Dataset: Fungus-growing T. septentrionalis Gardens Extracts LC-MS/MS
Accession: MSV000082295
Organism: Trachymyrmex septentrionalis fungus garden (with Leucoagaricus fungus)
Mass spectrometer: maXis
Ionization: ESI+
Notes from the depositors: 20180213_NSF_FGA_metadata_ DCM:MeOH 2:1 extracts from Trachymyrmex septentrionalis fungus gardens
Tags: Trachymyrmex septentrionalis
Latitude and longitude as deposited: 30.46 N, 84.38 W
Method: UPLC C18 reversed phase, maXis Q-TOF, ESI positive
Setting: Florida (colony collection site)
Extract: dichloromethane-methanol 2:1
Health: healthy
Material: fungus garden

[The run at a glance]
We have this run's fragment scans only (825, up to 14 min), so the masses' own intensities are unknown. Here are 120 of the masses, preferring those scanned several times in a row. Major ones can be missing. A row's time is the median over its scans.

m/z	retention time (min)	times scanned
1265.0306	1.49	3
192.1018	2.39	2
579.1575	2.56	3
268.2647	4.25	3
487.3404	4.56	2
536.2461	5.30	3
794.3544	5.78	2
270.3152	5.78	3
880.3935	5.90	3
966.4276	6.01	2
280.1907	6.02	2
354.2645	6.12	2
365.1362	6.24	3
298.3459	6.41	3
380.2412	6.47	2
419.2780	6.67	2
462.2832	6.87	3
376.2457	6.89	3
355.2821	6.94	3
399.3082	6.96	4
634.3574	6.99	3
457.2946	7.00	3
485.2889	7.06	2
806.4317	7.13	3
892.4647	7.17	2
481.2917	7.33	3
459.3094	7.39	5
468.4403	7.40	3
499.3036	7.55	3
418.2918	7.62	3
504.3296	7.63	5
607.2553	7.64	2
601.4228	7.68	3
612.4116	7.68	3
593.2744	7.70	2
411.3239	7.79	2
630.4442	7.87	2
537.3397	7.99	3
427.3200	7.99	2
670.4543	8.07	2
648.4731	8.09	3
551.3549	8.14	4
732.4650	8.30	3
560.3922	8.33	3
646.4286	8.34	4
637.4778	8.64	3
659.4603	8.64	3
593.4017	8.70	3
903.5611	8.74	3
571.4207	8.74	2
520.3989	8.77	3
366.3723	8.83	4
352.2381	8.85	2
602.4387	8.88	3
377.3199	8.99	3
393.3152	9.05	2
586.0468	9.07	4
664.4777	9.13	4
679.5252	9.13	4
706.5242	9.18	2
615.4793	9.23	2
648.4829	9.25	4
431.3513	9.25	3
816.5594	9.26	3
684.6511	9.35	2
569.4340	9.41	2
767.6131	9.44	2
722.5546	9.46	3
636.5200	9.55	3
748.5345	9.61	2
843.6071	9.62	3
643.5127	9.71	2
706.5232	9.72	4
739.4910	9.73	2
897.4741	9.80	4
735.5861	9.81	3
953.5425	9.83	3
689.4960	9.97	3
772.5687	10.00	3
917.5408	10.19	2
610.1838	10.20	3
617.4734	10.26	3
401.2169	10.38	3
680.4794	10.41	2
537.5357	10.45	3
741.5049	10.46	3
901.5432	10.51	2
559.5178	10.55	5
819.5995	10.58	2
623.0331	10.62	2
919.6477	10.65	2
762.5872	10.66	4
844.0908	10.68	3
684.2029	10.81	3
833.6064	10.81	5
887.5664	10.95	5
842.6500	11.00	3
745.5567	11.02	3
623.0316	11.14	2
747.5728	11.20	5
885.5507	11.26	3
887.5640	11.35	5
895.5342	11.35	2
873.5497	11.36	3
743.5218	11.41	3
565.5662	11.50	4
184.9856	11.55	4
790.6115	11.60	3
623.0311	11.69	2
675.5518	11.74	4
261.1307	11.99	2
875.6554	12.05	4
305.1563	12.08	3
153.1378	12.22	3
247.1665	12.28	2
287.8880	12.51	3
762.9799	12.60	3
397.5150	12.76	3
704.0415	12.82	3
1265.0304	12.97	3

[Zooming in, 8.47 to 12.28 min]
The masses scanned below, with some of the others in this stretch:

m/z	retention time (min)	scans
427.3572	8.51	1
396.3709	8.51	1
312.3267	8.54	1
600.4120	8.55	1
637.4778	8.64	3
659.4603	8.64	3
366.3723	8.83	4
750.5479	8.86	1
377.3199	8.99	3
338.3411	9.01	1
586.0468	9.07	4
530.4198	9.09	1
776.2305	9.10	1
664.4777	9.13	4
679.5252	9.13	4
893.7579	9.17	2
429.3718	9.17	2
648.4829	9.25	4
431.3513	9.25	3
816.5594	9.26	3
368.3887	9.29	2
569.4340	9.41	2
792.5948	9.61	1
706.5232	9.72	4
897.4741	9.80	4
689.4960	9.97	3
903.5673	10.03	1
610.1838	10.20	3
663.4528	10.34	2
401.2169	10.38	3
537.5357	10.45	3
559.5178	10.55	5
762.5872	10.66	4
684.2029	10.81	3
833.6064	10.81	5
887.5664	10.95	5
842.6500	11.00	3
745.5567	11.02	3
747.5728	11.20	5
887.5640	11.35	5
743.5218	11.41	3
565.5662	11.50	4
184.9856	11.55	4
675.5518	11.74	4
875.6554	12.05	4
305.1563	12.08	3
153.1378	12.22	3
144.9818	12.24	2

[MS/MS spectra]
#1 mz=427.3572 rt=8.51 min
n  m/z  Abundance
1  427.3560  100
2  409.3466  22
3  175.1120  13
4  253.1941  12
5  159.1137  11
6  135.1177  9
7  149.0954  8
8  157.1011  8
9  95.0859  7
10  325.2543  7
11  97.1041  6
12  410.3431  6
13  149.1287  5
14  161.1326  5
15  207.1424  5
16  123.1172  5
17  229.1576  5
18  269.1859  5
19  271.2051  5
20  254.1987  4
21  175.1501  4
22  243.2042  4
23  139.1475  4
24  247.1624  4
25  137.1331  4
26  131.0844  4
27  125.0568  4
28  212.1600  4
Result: The ion is C29H47O2+. (p = 0.97). Class: Steroids and steroid derivatives.
Peaks:
427.3560 C29H47O2+ precursor
409.3466 C29H45O+
325.2543 C23H33O+
271.2051 C19H27O+
253.1941 C19H25+
229.1576 C16H21O+
175.1120 C12H15O+
161.1326 C12H17+
157.1011 C12H13+
149.0954 C10H13O+
139.1475 C10H19+
137.1331 C10H17+
135.1177 C10H15+
131.0844 C10H11+
123.1172 C9H15+
95.0859 C7H11+

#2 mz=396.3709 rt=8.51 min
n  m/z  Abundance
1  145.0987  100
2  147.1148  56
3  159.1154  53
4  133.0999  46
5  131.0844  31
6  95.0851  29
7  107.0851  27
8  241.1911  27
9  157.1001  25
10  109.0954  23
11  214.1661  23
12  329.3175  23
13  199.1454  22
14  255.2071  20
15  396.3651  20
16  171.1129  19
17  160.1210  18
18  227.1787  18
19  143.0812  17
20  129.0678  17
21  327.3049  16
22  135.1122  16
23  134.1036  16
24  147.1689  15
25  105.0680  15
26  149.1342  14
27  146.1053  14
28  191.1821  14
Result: Fragments with one fitting formula: 143.0812 C6H11N2O2+, 135.1122 C5H15N2O2+.

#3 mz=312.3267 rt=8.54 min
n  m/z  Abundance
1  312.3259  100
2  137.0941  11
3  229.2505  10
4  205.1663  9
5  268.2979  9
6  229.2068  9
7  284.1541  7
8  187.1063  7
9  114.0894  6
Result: Best ion formula, uncertain: C20H42NO+. A better scan would help confirm this.

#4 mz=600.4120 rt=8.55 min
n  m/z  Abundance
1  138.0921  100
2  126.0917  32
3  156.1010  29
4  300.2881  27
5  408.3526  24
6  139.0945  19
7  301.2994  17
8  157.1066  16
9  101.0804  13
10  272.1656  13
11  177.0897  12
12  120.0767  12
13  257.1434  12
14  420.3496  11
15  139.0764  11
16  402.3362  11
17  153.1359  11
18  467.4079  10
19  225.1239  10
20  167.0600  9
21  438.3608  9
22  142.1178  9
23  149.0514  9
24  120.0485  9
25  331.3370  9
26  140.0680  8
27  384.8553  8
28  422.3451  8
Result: Precursor loses C6H12O6 to 420.3496. Fragments with one fitting formula: 138.0921 C8H12NO+.

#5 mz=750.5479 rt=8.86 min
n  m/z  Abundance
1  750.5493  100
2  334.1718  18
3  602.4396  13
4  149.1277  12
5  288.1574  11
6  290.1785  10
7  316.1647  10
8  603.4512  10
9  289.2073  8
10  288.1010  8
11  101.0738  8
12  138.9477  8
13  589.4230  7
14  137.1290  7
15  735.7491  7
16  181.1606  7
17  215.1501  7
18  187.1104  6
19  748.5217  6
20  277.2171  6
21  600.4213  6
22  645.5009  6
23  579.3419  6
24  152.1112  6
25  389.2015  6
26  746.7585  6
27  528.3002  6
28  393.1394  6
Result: The ion is C41H77NNaO9+. (p = 0.93). Class: Sphingolipids. Another ion of the same compound would help confirm this.
Peaks:
750.5493 C41H77NNaO9+ precursor
645.5009 C39H67NO6+•
603.4512 C33H63O9+
602.4396 C34H61NNaO6+
277.2171 C18H29O2+
187.1104 C11H16NaO+

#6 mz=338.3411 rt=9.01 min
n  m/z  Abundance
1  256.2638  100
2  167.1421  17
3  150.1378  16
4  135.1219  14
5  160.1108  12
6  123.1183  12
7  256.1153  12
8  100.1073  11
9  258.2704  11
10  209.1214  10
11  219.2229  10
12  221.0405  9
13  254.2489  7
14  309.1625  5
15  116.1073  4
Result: The ion is C22H44NO+. (p = 0.94).
Peaks:
256.2638 C16H34NO+
254.2489 C16H32NO+
167.1421 C11H19O+
116.1073 C6H14NO+

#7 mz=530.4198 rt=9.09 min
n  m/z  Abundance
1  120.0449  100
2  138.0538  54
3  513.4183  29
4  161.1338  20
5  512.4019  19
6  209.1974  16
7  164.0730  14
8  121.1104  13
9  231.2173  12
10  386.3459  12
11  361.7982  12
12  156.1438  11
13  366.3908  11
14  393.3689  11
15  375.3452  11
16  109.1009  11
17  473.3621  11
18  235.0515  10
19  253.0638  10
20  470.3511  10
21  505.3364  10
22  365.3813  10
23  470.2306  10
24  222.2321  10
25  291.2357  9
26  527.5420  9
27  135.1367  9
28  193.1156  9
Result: Best ion formula, uncertain: C33H56NO4+. (p = 0.58).
Peaks:
513.4183 C33H55NO3+•
473.3621 C30H49O4+
375.3452 C22H47O4+
161.1338 C12H17+
138.0538 C7H8NO2+
120.0449 C7H6NO+
109.1009 C8H13+

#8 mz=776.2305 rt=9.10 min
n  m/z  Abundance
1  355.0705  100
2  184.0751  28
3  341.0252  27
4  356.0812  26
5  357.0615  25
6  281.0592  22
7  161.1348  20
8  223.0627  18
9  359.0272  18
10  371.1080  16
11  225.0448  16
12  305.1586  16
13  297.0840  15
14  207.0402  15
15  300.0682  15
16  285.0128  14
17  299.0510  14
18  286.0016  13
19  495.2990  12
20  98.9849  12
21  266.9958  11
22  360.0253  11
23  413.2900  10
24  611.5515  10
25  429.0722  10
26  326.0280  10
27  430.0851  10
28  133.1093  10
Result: Likely siloxane background ion. A better scan would help confirm this. (p = 0.93)

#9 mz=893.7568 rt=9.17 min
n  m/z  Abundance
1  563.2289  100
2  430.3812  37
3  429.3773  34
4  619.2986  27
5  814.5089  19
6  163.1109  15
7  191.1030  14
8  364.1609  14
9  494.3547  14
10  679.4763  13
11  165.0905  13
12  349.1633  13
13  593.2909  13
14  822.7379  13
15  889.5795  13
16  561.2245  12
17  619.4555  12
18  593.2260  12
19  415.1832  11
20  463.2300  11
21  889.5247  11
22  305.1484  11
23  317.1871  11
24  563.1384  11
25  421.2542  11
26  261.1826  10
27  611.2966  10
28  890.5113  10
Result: Best ion formula, uncertain: C58H101O6+. Some main peaks are unassigned, so the spectrum may be mixed.

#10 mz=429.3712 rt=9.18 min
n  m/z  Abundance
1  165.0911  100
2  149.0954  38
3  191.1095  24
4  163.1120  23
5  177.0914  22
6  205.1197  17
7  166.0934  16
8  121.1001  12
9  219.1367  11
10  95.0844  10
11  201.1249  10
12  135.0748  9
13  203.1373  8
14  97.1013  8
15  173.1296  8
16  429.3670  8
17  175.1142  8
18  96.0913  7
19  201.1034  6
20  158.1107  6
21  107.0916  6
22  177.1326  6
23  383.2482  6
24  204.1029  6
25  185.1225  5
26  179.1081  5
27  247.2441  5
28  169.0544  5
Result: The ion is C29H49O2+. (p = 0.99).
Peaks:
247.2441 C18H31+
219.1367 C14H19O2+
179.1081 C11H15O2+
177.0914 C11H13O2+
165.0911 C10H13O2+
163.1120 C11H15O+
149.0954 C10H13O+
121.1001 C9H13+
97.1013 C7H13+
95.0844 C7H11+

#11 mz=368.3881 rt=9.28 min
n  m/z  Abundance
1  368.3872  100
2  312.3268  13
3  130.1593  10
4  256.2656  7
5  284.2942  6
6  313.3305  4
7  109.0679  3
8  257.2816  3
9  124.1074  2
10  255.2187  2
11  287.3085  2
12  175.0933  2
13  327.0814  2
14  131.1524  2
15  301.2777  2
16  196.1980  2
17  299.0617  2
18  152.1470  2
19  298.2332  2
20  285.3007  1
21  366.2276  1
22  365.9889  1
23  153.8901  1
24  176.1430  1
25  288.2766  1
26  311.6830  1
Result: The ion is C24H50NO+. (p = 0.90). Class: Fatty Acyls.
Peaks:
368.3872 C24H50NO+ precursor
312.3268 C20H42NO+
284.2942 C18H38NO+
256.2656 C16H34NO+
130.1593 C8H20N+

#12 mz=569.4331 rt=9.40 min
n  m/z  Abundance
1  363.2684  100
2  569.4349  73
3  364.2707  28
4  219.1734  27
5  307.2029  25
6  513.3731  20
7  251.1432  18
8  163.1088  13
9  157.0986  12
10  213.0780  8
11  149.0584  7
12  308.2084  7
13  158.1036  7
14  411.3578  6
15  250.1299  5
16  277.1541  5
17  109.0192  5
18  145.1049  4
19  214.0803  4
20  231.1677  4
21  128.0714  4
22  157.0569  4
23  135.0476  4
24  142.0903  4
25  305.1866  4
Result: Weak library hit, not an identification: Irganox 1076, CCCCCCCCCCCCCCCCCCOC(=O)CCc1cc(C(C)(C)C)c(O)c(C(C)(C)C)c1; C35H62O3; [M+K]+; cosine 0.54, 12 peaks. Precursor loses C4H8 to 513.3731.

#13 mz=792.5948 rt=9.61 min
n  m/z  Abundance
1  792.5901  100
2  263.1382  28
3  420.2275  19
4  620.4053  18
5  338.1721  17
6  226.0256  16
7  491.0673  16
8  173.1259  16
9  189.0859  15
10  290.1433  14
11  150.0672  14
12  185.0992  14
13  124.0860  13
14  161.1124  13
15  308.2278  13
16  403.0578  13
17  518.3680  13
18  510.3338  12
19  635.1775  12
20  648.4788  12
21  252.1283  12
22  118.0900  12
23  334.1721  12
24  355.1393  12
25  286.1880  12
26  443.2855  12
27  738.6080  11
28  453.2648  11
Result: Best ion formula, uncertain: C44H83NNaO9+. Another ion of the same compound would help confirm this.

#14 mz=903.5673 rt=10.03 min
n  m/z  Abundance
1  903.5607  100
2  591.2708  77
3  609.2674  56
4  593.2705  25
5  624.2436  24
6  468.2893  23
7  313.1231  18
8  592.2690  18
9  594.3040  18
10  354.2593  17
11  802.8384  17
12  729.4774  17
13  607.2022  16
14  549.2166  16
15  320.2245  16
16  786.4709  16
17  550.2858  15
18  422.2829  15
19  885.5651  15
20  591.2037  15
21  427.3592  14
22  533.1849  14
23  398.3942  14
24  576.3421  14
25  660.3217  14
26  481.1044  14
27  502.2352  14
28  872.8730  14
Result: Unknown.

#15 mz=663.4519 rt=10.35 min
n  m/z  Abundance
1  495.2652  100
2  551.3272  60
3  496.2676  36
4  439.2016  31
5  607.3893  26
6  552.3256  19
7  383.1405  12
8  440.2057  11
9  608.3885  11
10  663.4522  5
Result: [M+H]+, C42H63O4P, CC(C)(C)c1ccc(OP(=O)(Oc2ccc(C(C)(C)C)cc2C(C)(C)C)Oc2ccc(C(C)(C)C)cc2C(C)(C)C)c(C(C)(C)C)c1, Tris(2,4-di-tert-butylphenyl)phosphate [level 2].
Peaks:
663.4522 C42H64O4P+ precursor
607.3893 C38H56O4P+
551.3272 C34H48O4P+
495.2652 C30H40O4P+
439.2016 C26H32O4P+
383.1405 C22H24O4P+

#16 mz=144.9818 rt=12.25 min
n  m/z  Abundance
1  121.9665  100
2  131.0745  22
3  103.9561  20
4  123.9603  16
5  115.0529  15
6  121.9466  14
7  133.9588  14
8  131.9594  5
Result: Likely inorganic or metal-containing ion. A better scan would help confirm this. (p = 0.58)

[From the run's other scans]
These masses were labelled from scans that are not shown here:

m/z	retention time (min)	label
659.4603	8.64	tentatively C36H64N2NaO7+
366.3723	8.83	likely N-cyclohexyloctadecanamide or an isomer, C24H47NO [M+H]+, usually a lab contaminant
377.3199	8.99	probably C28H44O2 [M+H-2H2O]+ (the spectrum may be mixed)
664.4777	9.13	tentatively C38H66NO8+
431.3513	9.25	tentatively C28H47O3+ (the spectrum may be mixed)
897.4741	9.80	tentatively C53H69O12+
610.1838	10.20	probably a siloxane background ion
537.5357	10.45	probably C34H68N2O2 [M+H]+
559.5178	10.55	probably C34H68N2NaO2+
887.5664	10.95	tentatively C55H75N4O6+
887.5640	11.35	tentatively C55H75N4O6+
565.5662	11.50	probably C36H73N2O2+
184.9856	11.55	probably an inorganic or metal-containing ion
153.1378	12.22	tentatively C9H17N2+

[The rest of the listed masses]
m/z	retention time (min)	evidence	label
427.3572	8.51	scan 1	C29H47O2+
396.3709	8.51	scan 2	no label
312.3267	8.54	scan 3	tentatively C20H42NO+
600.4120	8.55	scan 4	no label
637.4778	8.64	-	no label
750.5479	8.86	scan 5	probably C41H77NNaO9+
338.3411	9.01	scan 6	C22H44NO+
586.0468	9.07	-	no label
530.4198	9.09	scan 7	tentatively C33H56NO4+
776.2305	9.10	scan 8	probably a siloxane background ion
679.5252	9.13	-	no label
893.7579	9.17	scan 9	tentatively C58H101O6+ (the spectrum may be mixed)
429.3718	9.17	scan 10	C29H49O2+
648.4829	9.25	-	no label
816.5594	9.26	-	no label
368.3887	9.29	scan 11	C24H50NO+
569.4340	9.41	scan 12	no label
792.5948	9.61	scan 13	tentatively C44H83NNaO9+
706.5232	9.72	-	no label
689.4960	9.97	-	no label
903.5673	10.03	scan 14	no label
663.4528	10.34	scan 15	putatively Tris(2,4-di-tert-butylphenyl)phosphate, C42H63O4P [M+H]+, usually a lab contaminant
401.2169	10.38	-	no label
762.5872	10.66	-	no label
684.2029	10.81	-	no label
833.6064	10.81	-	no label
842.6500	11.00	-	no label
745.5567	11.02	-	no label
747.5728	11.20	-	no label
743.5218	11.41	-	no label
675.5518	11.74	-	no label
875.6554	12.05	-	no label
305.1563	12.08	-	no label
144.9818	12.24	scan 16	probably an inorganic or metal-containing ion